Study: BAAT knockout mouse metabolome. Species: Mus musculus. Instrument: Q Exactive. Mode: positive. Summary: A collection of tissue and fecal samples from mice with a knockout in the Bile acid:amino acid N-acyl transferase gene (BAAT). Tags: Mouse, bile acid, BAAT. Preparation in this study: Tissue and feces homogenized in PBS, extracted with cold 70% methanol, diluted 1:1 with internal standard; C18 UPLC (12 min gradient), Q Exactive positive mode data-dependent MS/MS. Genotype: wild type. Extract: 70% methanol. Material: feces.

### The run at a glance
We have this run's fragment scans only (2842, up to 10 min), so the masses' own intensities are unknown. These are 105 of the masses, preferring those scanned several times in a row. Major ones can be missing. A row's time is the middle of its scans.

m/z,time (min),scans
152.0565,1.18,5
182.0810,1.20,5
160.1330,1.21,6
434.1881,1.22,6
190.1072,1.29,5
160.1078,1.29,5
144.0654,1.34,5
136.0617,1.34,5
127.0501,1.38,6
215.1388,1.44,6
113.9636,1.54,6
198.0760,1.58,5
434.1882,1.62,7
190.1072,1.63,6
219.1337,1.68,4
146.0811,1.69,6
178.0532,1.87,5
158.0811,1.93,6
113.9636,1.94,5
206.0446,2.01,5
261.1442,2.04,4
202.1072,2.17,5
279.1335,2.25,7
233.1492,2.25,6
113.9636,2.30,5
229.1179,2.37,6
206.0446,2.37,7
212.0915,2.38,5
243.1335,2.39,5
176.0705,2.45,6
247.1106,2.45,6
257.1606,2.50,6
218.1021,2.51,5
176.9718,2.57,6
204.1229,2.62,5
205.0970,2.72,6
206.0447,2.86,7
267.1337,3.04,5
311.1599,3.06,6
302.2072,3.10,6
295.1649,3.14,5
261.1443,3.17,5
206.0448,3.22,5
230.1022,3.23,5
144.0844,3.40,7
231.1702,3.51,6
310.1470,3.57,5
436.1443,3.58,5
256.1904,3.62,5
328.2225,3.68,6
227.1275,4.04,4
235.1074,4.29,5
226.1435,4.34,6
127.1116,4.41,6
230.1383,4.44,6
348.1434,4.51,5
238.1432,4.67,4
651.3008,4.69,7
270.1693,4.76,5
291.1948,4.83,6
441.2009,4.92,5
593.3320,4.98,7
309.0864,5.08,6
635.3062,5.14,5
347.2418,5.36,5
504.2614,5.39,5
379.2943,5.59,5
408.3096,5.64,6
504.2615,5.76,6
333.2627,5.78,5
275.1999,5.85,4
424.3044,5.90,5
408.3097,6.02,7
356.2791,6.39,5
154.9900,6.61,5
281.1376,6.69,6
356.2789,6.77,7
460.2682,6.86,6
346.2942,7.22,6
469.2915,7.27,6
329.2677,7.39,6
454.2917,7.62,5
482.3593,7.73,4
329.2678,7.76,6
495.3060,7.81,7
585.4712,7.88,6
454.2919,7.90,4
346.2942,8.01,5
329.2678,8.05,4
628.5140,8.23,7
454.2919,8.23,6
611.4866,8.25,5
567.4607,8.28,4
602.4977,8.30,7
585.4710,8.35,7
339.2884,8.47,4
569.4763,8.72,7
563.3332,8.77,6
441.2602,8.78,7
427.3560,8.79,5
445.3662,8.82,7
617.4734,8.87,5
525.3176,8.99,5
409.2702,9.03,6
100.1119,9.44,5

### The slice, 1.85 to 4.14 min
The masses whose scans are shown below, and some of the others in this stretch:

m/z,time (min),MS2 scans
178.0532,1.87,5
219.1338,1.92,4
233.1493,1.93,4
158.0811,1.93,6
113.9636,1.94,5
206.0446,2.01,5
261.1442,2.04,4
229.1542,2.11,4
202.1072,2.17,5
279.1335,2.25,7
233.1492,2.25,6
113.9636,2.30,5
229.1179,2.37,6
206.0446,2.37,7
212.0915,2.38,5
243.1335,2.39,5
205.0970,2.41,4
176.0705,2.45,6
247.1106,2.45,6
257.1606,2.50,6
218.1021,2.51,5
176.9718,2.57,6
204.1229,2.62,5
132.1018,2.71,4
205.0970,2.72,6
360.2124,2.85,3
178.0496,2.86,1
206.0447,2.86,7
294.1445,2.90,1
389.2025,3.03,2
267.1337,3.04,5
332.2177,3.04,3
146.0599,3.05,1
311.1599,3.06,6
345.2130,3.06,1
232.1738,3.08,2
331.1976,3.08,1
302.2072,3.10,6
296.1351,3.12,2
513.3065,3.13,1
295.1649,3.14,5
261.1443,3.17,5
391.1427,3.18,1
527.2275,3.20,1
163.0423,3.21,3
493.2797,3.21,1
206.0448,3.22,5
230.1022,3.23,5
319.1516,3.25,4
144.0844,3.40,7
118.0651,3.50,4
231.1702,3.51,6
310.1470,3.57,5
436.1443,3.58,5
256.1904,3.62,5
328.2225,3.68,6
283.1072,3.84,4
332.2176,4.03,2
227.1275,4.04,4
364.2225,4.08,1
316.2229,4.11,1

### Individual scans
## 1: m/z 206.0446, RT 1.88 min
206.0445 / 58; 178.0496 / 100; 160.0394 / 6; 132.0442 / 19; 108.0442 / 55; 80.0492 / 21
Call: Tentatively xanthurenic acid, O=C(O)c1cc(O)c2cccc(O)c2n1 (C10H7NO4, [M+H]+). Estimated probability 0.64. Likely class: Quinolines and derivatives.
Structure candidates for C10H7NO4 [M+H]+, most likely first: xanthurenic acid, O=C(O)c1cc(O)c2cccc(O)c2n1 (64%); something else (36%)
Peak formulas, by exact mass: 206.0445 precursor; 178.0496 C9H8NO3+ (loss of CO); 160.0394 C9H6NO2+ (loss of CH2O2); 132.0442 C8H6NO+ (loss of C2H2O3); 108.0442 C6H6NO+ (loss of C4H2O3)

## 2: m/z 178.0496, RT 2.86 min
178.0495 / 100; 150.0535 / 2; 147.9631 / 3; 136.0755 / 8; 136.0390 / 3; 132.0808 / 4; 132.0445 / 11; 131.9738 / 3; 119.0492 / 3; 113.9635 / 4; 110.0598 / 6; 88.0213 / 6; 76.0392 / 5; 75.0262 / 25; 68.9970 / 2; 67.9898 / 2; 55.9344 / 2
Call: Composition C9H8NO3+; not identified further. Possibly formed in the source.

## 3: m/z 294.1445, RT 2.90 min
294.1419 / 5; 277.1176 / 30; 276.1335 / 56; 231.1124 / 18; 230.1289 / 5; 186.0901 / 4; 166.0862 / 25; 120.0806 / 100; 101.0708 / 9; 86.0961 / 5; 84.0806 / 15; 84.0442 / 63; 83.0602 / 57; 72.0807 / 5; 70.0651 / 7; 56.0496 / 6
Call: Tentatively Gln-Phe, NC(=O)CCC(N)C(=O)NC(Cc1ccccc1)C(=O)O or a related isomer (C14H19N3O4, [M+H]+). Estimated probability 0.70. Likely class: Carboxylic acids and derivatives.
Peak formulas, by exact mass: 294.1419 precursor; 277.1176 C14H17N2O4+ (loss of NH3); 276.1335 C14H18N3O3+ (loss of H2O); 231.1124 C13H15N2O2+ (loss of CH5NO2); 230.1289 C13H16N3O+ (loss of CH2O2 + H2O); 186.0901 C12H12NO+ (loss of C2H8N2O3); 166.0862 C9H12NO2+ (loss of C5H8N2O2); 120.0806 C8H10N+ (loss of C6H10N2O4); 101.0708 C4H9N2O+ (loss of C10H11NO3); 86.0961 C5H12N+; 84.0806 C5H10N+; 84.0442 C4H6NO+; 83.0602 C4H7N2+; 72.0807 C4H10N+; 70.0651 C4H8N+; 56.0496 C3H6N+

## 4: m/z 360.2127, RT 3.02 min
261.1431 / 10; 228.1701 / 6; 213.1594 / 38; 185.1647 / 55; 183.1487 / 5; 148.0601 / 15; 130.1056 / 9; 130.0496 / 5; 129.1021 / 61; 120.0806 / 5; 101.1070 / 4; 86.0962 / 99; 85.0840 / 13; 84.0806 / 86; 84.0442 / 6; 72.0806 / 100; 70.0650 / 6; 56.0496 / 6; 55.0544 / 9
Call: Ion C16H30N3O6+, likely [M+H]+ of C16H29N3O6; structure open. Estimated probability 0.99. Likely class: Polypeptides.
Structure candidates for C16H29N3O6 [M+H]+, most likely first: Val-Ile-Glu, CCC(C)C(NC(=O)C(N)C(C)C)C(=O)NC(CCC(=O)O)C(=O)O (6%); Leu-Val-Glu, CC(C)CC(N)C(=O)NC(C(=O)NC(CCC(=O)O)C(=O)O)C(C)C (4%); Ile-Val-Glu, CCC(C)C(N)C(=O)NC(C(=O)NC(CCC(=O)O)C(=O)O)C(C)C (4%); something else (86%)
Peak formulas, by exact mass: 261.1431 C11H21N2O5+ (loss of C5H9NO); 228.1701 C11H22N3O2+ (loss of C5H8O4); 213.1594 C11H21N2O2+ (loss of C5H9NO4); 185.1647 C10H21N2O+ (loss of C6H9NO5); 183.1487 C10H19N2O+ (loss of C6H11NO5); 148.0601 C5H10NO4+; 130.0496 C5H8NO3+; 129.1021 C6H13N2O+; 120.0806 C8H10N+; 101.1070 C5H13N2+; 86.0962 C5H12N+; 84.0806 C5H10N+; 84.0442 C4H6NO+; 72.0806 C4H10N+; 70.0650 C4H8N+; 56.0496 C3H6N+; 55.0544 C4H7+

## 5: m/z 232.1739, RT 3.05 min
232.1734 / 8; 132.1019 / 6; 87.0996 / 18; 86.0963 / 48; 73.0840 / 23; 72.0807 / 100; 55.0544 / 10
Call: Ion C11H23N2O3+, likely [M+H]+ of C11H22N2O3; structure open. Estimated probability 0.88. Likely class: Carboxylic acids and derivatives. The selected precursor is its M+1 isotope peak.

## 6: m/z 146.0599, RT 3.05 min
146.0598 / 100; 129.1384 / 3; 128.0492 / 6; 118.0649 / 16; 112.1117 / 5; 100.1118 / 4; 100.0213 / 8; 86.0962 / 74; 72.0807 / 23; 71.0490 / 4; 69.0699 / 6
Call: Composition C9H8NO+; not identified further.

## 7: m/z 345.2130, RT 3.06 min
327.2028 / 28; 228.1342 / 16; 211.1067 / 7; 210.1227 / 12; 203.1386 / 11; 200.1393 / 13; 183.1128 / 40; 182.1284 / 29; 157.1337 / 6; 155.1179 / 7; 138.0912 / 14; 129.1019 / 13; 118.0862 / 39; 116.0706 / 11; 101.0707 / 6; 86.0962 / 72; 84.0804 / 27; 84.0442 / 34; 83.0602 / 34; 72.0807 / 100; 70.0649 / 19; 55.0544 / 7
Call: Tentatively Gln-Val-Val, CC(C)C(NC(=O)C(NC(=O)C(N)CCC(N)=O)C(C)C)C(=O)O or a related isomer (C15H28N4O5, [M+H]+). Estimated probability 0.51. Likely class: Polypeptides.
Structure candidates for C15H28N4O5 [M+H]+, most likely first: Gln-Val-Val, CC(C)C(NC(=O)C(NC(=O)C(N)CCC(N)=O)C(C)C)C(=O)O (39%); something else (61%)
Peak formulas, by exact mass: 327.2028 C15H27N4O4+ (loss of H2O); 228.1342 C10H18N3O3+ (loss of C5H11NO2); 211.1067 C10H15N2O3+ (loss of C5H14N2O2); 210.1227 C10H16N3O2+ (loss of C5H13NO3); 203.1386 C9H19N2O3+ (loss of C6H10N2O2); 200.1393 C9H18N3O2+ (loss of C6H11NO3); 183.1128 C9H15N2O2+ (loss of C6H14N2O3); 182.1284 C9H16N3O+ (loss of C6H13NO4); 157.1337 C8H17N2O+ (loss of C7H12N2O4); 155.1179 C8H15N2O+ (loss of C7H14N2O4); 138.0912 C8H12NO+; 129.1019 C6H13N2O+; 118.0862 C5H12NO2+; 116.0706 C5H10NO2+; 101.0707 C4H9N2O+; 86.0962 C5H12N+; 84.0804 C5H10N+; 84.0442 C4H6NO+; 83.0602 C4H7N2+; 72.0807 C4H10N+; 70.0649 C4H8N+; 55.0544 C4H7+

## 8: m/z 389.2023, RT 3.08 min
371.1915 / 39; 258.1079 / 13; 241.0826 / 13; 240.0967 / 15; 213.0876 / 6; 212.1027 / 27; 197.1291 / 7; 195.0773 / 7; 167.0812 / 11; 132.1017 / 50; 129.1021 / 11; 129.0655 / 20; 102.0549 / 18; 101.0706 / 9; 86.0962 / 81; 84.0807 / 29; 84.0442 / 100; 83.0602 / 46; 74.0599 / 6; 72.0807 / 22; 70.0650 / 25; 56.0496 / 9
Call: Tentatively Gln-Glu-Leu, CC(C)CC(NC(=O)C(CCC(=O)O)NC(=O)C(N)CCC(N)=O)C(=O)O or a related isomer (C16H28N4O7, [M+H]+). Estimated probability 0.50. Likely class: Carboxylic acids and derivatives.
Structure candidates for C16H28N4O7 [M+H]+, most likely first: Gln-Glu-Leu, CC(C)CC(NC(=O)C(CCC(=O)O)NC(=O)C(N)CCC(N)=O)C(=O)O (34%); Gln-Glu-Ile, CCC(C)C(NC(=O)C(CCC(=O)O)NC(=O)C(N)CCC(N)=O)C(=O)O (9%); Glu-Gln-Leu, CC(C)CC(NC(=O)C(CCC(N)=O)NC(=O)C(N)CCC(=O)O)C(=O)O (8%); something else (49%)
Peak formulas, by exact mass: 371.1915 C16H27N4O6+ (loss of H2O); 258.1079 C10H16N3O5+ (loss of C6H13NO2); 240.0967 C10H14N3O4+ (loss of C6H15NO3); 213.0876 C9H13N2O4+ (loss of C7H16N2O3); 212.1027 C9H14N3O3+ (loss of C7H15NO4); 197.1291 C10H17N2O2+ (loss of C6H12N2O5); 167.0812 C8H11N2O2+; 132.1017 C6H14NO2+; 129.1021 C6H13N2O+; 129.0655 C5H9N2O2+; 102.0549 C4H8NO2+; 101.0706 C4H9N2O+; 86.0962 C5H12N+; 84.0807 C5H10N+; 84.0442 C4H6NO+; 83.0602 C4H7N2+; 74.0599 C3H8NO+; 72.0807 C4H10N+; 70.0650 C4H8N+; 56.0496 C3H6N+

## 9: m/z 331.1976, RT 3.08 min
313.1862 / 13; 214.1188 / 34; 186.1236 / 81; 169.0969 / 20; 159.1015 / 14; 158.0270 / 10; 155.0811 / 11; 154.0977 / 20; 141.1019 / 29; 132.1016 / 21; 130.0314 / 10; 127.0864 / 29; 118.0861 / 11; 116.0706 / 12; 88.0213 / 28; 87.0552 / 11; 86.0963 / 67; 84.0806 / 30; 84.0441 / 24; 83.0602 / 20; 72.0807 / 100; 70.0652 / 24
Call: Tentatively Asn-Val-Val, CC(C)C(NC(=O)C(NC(=O)C(N)CC(N)=O)C(C)C)C(=O)O or a related isomer (C14H26N4O5, [M+H]+). Estimated probability 0.51. Likely class: Polypeptides.
Structure candidates for C14H26N4O5 [M+H]+, most likely first: Asn-Val-Val, CC(C)C(NC(=O)C(NC(=O)C(N)CC(N)=O)C(C)C)C(=O)O (35%); Gln-Ala-Leu, CC(C)CC(NC(=O)C(C)NC(=O)C(N)CCC(N)=O)C(=O)O (4%); something else (61%)
Peak formulas, by exact mass: 313.1862 C14H25N4O4+ (loss of H2O); 214.1188 C9H16N3O3+ (loss of C5H11NO2); 186.1236 C8H16N3O2+ (loss of C6H11NO3); 169.0969 C8H13N2O2+ (loss of C6H14N2O3); 159.1015 C8H15O3+ (loss of C6H12N4O2); 155.0811 C7H11N2O2+ (loss of C7H16N2O3); 154.0977 C7H12N3O+ (loss of C7H15NO4); 141.1019 C7H13N2O+ (loss of C7H14N2O4); 132.1016 C6H14NO2+ (loss of C8H13N3O3); 127.0864 C6H11N2O+; 118.0861 C5H12NO2+; 116.0706 C5H10NO2+; 87.0552 C3H7N2O+; 86.0963 C5H12N+; 84.0806 C5H10N+; 84.0441 C4H6NO+; 83.0602 C4H7N2+; 72.0807 C4H10N+; 70.0652 C4H8N+

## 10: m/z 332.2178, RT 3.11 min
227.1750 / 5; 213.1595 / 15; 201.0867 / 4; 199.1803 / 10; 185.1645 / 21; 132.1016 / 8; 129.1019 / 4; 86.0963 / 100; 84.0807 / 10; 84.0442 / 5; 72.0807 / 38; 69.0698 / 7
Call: Ion C15H30N3O5+, likely [M+H]+ of C15H29N3O5; structure open. Estimated probability 0.96. Likely class: Polypeptides.
Structure candidates for C15H29N3O5 [M+H]+, most likely first: Ile-Ile-Ser, CCC(C)C(N)C(=O)NC(C(=O)NC(CO)C(=O)O)C(C)CC (9%); Ile-Leu-Ser, CCC(C)C(N)C(=O)NC(CC(C)C)C(=O)NC(CO)C(=O)O (8%); Leu-Ile-Ser, CCC(C)C(NC(=O)C(N)CC(C)C)C(=O)NC(CO)C(=O)O (7%); Leu-Leu-Ser, CC(C)CC(N)C(=O)NC(CC(C)C)C(=O)NC(CO)C(=O)O (5%); something else (71%)
Peak formulas, by exact mass: 227.1750 C12H23N2O2+ (loss of C3H7NO3); 213.1595 C11H21N2O2+ (loss of C4H9NO3); 201.0867 C8H13N2O4+ (loss of C7H17NO); 199.1803 C11H23N2O+ (loss of C4H7NO4); 185.1645 C10H21N2O+ (loss of C5H9NO4); 132.1016 C6H14NO2+; 129.1019 C6H13N2O+; 86.0963 C5H12N+; 84.0807 C5H10N+; 84.0442 C4H6NO+; 72.0807 C4H10N+; 69.0698 C5H9+

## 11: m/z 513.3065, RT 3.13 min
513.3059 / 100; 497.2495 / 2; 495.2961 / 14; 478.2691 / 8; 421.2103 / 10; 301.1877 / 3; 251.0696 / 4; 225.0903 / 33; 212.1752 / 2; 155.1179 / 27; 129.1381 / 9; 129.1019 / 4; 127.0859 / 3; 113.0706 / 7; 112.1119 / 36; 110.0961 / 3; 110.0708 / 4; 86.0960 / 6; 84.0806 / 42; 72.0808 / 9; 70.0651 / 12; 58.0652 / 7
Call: Precursor loses H2O to 495.2961, H2O + NH3 to 478.2691. Tentative formulas, best first: C28H41N4O5+, score 0.57. If right, neutral C28H40N4O5, [M+H]+. Under C28H41N4O5+: assigned ions: 495.2961 C28H39N4O4+, 478.2691 C28H36N3O4+, 421.2103 C25H29N2O4+, 251.0696 C16H11O3+, 225.0903 C15H13O2+, 212.1752 C11H22N3O+, 155.1179 C8H15N2O+, 129.1381 C7H17N2+, 129.1019 C6H13N2O+, 127.0859 C6H11N2O+, 113.0706 C5H9N2O+, 112.1119 C7H14N+, 110.0961 C7H12N+, 110.0708 C5H8N3+, 86.0960 C5H12N+, 84.0806 C5H10N+, 72.0808 C4H10N+, 70.0651 C4H8N+, 58.0652 C3H8N+. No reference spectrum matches.

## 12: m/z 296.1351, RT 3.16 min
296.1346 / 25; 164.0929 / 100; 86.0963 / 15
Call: Tentatively N6,N6-Dimethyladenosine, CN(C)c1ncnc2c1ncn2C1OC(CO)C(O)C1O (C12H17N5O4, [M+H]+). Estimated probability 0.57. Likely class: Purine nucleosides.
Structure candidates for C12H17N5O4 [M+H]+, most likely first: N6,N6-Dimethyladenosine, CN(C)c1ncnc2c1ncn2C1OC(CO)C(O)C1O (57%); something else (43%)
Peak formulas, by exact mass: 296.1346 precursor; 164.0929 C7H10N5+ (loss of C5H8O4); 86.0963 C5H12N+

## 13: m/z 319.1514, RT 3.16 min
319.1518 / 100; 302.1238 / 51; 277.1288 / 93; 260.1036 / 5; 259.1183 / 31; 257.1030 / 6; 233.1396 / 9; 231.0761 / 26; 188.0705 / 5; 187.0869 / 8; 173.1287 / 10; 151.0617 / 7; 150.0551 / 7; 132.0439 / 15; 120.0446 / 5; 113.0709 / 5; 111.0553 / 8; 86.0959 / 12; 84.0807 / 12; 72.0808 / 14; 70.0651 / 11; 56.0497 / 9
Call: Tentative composition C14H19N6O3+. A better scan would help confirm this. Estimated probability 0.69.
Peak formulas, by exact mass: 319.1518 precursor; 302.1238 C14H16N5O3+ (loss of NH3); 277.1288 C13H17N4O3+ (loss of CH2N2); 260.1036 C13H14N3O3+ (loss of CH5N3); 259.1183 C13H15N4O2+ (loss of CH4N2O); 257.1030 C13H13N4O2+ (loss of CH6N2O); 233.1396 C12H17N4O+ (loss of C2H2N2O2); 231.0761 C12H11N2O3+ (loss of C2H8N4); 188.0705 C11H10NO2+ (loss of C3H9N5O); 187.0869 C11H11N2O+ (loss of C3H8N4O2); 151.0617 C6H7N4O+ (loss of C8H12N2O2); 150.0551 C8H8NO2+ (loss of C6H11N5O); 132.0439 C8H6NO+ (loss of C6H13N5O2); 120.0446 C7H6NO+ (loss of C7H13N5O2); 113.0709 C5H9N2O+; 111.0553 C5H7N2O+; 86.0959 C5H12N+; 84.0807 C5H10N+; 72.0808 C4H10N+; 70.0651 C4H8N+; 56.0497 C3H6N+

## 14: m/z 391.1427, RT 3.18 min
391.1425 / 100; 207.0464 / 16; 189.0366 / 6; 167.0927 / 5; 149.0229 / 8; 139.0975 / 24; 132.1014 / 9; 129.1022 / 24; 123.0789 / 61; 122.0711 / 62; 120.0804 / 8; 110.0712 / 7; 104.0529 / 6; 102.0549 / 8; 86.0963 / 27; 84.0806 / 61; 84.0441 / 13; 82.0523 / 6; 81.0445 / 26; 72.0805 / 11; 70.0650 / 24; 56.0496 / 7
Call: Tentative composition C16H24NO10+. The selected precursor is its M+1 isotope peak.

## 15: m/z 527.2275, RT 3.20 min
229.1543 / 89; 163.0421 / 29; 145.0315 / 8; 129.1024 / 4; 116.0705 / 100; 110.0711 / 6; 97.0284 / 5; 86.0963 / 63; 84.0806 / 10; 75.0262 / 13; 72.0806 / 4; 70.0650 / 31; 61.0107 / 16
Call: Small ions: 116.0705 C5H10NO2+, 110.0711 C5H8N3+, 86.0963 C5H12N+, 84.0806 C5H10N+, 70.0650 C4H8N+. No formula scored well. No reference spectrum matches.

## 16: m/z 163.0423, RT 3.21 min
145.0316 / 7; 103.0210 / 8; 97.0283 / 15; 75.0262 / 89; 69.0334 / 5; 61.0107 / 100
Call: Tentatively 5-methylsulfanyl-3-oxopentanoic acid, CSCCC(=O)CC(=O)O (C6H10O3S, [M+H]+). Estimated probability 0.56.
Structure candidates for C6H10O3S [M+H]+, most likely first: 5-methylsulfanyl-3-oxopentanoic acid, CSCCC(=O)CC(=O)O (56%); 1,2-dihydroxy-5-(methylthio)pent-1-en-3-one, CSCCC(=O)C(O)=CO (13%); something else (31%)
Peak formulas, by exact mass: 145.0316 C6H9O2S+ (loss of H2O); 103.0210 C4H7OS+ (loss of C2H4O2); 97.0283 C5H5O2+; 75.0262 C3H7S+ (loss of C3H4O3); 69.0334 C4H5O+ (loss of C2H6O2S); 61.0107 C2H5S+ (loss of C4H6O3)

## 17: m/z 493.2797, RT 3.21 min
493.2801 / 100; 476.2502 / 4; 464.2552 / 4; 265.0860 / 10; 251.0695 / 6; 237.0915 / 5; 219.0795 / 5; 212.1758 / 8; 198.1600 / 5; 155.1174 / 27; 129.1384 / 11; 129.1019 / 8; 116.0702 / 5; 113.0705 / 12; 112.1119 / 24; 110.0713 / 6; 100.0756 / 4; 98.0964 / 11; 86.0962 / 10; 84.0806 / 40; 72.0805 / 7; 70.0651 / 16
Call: Tentatively O=C1CC2NCCCNCCCCN(CCCN1)C(=O)C1c3c(cccc32)OC1c1ccc(O)cc1 or a related isomer (C28H36N4O4, [M+H]+). Estimated probability 0.51.
Peak formulas, by exact mass: 493.2801 precursor; 464.2552 C27H34N3O4+ (loss of CH3N); 265.0860 C17H13O3+; 251.0695 C16H11O3+; 237.0915 C16H13O2+; 219.0795 C16H11O+; 212.1758 C11H22N3O+; 198.1600 C10H20N3O+; 155.1174 C8H15N2O+; 129.1384 C7H17N2+; 129.1019 C6H13N2O+; 116.0702 C5H10NO2+; 113.0705 C5H9N2O+; 112.1119 C7H14N+; 110.0713 C5H8N3+; 100.0756 C5H10NO+; 98.0964 C6H12N+; 86.0962 C5H12N+; 84.0806 C5H10N+; 72.0805 C4H10N+; 70.0651 C4H8N+

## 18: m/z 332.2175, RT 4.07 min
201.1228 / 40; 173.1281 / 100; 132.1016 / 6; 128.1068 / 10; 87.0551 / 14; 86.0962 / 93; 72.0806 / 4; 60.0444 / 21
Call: Ion C15H30N3O5+, likely [M+H]+ of C15H29N3O5; structure open. Estimated probability 0.98. Likely class: Carboxylic acids and derivatives.
Structure candidates for C15H29N3O5 [M+H]+, most likely first: Ser-Ile-Ile, CCC(C)C(NC(=O)C(NC(=O)C(N)CO)C(C)CC)C(=O)O (16%); Ser-Ile-Leu, CCC(C)C(NC(=O)C(N)CO)C(=O)NC(CC(C)C)C(=O)O (10%); Ser-Leu-Leu, CC(C)CC(NC(=O)C(CC(C)C)NC(=O)C(N)CO)C(=O)O (4%); Ser-Leu-Ile, CCC(C)C(NC(=O)C(CC(C)C)NC(=O)C(N)CO)C(=O)O (4%); something else (66%)
Peak formulas, by exact mass: 201.1228 C9H17N2O3+ (loss of C6H13NO2); 173.1281 C8H17N2O2+ (loss of C7H13NO3); 132.1016 C6H14NO2+; 128.1068 C7H14NO+; 87.0551 C3H7N2O+; 86.0962 C5H12N+; 72.0806 C4H10N+; 60.0444 C2H6NO+

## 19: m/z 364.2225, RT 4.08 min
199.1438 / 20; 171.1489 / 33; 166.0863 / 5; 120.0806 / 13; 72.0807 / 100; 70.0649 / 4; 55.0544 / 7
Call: Likely Val-Val-Phe, CC(C)C(N)C(=O)NC(C(=O)NC(Cc1ccccc1)C(=O)O)C(C)C or a close isomer (C19H29N3O4, [M+H]+). Estimated probability 0.76. Likely class: Polypeptides.
Peak formulas, by exact mass: 199.1438 C10H19N2O2+ (loss of C9H11NO2); 171.1489 C9H19N2O+ (loss of C10H11NO3); 166.0863 C9H12NO2+ (loss of C10H18N2O2); 120.0806 C8H10N+; 72.0807 C4H10N+; 70.0649 C4H8N+; 55.0544 C4H7+

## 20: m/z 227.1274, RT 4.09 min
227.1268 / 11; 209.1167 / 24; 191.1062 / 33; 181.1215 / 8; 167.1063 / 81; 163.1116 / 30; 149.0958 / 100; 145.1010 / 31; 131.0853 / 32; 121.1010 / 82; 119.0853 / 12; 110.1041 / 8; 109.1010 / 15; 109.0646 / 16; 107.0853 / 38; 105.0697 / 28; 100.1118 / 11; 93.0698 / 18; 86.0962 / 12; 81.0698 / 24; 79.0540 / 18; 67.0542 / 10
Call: Precursor loses 2 H2O to 191.1062, C2H4O2 to 167.1063, CH2O2 + H2O to 163.1116, C6H10O4 to 81.0698. Small ions: 163.1116 C11H15O+, 149.0958 C10H13O+, 121.1010 C9H13+, 119.0853 C9H11+, 109.1010 C8H13+, 109.0646 C7H9O+, 107.0853 C8H11+, 105.0697 C8H9+, 93.0698 C7H9+, 86.0962 C5H12N+, 81.0698 C6H9+, 79.0540 C6H7+, 67.0542 C5H7+. No formula scored well. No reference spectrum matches.

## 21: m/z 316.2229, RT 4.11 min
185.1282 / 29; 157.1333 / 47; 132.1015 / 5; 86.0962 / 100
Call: Ion C15H30N3O4+, likely [M+H]+ of C15H29N3O4; structure open. Estimated probability 0.82.
Peak formulas, by exact mass: 185.1282 C9H17N2O2+ (loss of C6H13NO2); 157.1333 C8H17N2O+ (loss of C7H13NO3); 132.1015 C6H14NO2+ (loss of C9H16N2O2); 86.0962 C5H12N+

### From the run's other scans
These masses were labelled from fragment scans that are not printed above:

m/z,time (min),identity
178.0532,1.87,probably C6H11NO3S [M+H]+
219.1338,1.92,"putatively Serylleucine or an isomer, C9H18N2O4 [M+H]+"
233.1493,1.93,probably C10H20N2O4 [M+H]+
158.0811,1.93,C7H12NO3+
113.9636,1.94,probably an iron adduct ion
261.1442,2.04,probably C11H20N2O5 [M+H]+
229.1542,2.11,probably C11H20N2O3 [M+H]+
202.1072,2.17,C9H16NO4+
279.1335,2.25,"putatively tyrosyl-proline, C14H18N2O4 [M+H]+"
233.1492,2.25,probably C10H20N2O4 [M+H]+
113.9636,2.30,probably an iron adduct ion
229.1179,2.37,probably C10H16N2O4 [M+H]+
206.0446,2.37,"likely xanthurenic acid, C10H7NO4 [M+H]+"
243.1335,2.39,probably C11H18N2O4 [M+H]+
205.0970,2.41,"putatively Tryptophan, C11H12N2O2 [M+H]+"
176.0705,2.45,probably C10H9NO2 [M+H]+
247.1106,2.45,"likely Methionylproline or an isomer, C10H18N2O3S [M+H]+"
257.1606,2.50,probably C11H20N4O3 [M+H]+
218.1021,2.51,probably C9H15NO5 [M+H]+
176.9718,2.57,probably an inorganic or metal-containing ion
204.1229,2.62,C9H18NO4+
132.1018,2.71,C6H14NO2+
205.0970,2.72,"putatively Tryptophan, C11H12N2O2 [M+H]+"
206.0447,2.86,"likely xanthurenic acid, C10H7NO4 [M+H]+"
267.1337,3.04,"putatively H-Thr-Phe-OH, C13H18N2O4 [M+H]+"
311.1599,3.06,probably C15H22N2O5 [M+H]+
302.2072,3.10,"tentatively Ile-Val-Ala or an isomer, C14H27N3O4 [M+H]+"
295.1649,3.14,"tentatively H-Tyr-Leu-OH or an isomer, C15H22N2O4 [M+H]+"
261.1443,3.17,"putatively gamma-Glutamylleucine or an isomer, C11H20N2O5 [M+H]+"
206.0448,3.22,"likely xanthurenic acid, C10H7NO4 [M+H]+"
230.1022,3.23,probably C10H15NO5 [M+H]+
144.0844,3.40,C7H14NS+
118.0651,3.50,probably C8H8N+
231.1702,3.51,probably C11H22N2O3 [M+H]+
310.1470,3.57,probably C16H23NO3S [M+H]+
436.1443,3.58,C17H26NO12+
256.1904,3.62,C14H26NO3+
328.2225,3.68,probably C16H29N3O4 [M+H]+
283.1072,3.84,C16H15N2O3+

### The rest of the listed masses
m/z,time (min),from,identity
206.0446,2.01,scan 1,"tentatively xanthurenic acid, C10H7NO4 [M+H]+"
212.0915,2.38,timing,probably [M+H-NH3]+ of the molecule that gives 229.1179 (C10H16N2O4)
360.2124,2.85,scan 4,probably C16H29N3O6 [M+H]+
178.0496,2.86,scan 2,probably C9H8NO3+
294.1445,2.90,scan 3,"tentatively Gln-Phe or an isomer, C14H19N3O4 [M+H]+"
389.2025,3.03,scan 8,"tentatively Gln-Glu-Leu or an isomer, C16H28N4O7 [M+H]+"
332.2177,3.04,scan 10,probably C15H29N3O5 [M+H]+
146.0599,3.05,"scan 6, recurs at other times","probably C9H8NO+ (perhaps background, or a peak's tail)"
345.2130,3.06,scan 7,"tentatively Gln-Val-Val or an isomer, C15H28N4O5 [M+H]+"
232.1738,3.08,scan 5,perhaps an isotope peak of C11H23N2O3+
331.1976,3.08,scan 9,"tentatively Asn-Val-Val or an isomer, C14H26N4O5 [M+H]+"
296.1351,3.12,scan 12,"tentatively N6,N6-Dimethyladenosine, C12H17N5O4 [M+H]+"
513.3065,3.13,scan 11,unassigned
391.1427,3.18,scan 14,perhaps an isotope peak of C16H24NO10+
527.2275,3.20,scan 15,unassigned
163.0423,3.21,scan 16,"tentatively 5-methylsulfanyl-3-oxopentanoic acid, C6H10O3S [M+H]+"
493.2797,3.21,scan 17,"tentatively O=C1CC2NCCCNCCCCN(CCCN1)C(=O)C1c3c(cccc32)OC1c1ccc(O)cc1 or an isomer, C28H36N4O4 [M+H]+"
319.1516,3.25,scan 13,tentatively C14H19N6O3+
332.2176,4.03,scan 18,probably C15H29N3O5 [M+H]+
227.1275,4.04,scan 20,unassigned
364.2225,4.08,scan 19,"likely Val-Val-Phe or an isomer, C19H29N3O4 [M+H]+"
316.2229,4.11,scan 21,probably C15H29N3O4 [M+H]+

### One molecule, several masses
- At 2.37 min, 2 masses probably come from one molecule, C10H16N2O4: 229.1179 [M+H]+ and 212.0915 [M+H-NH3]+.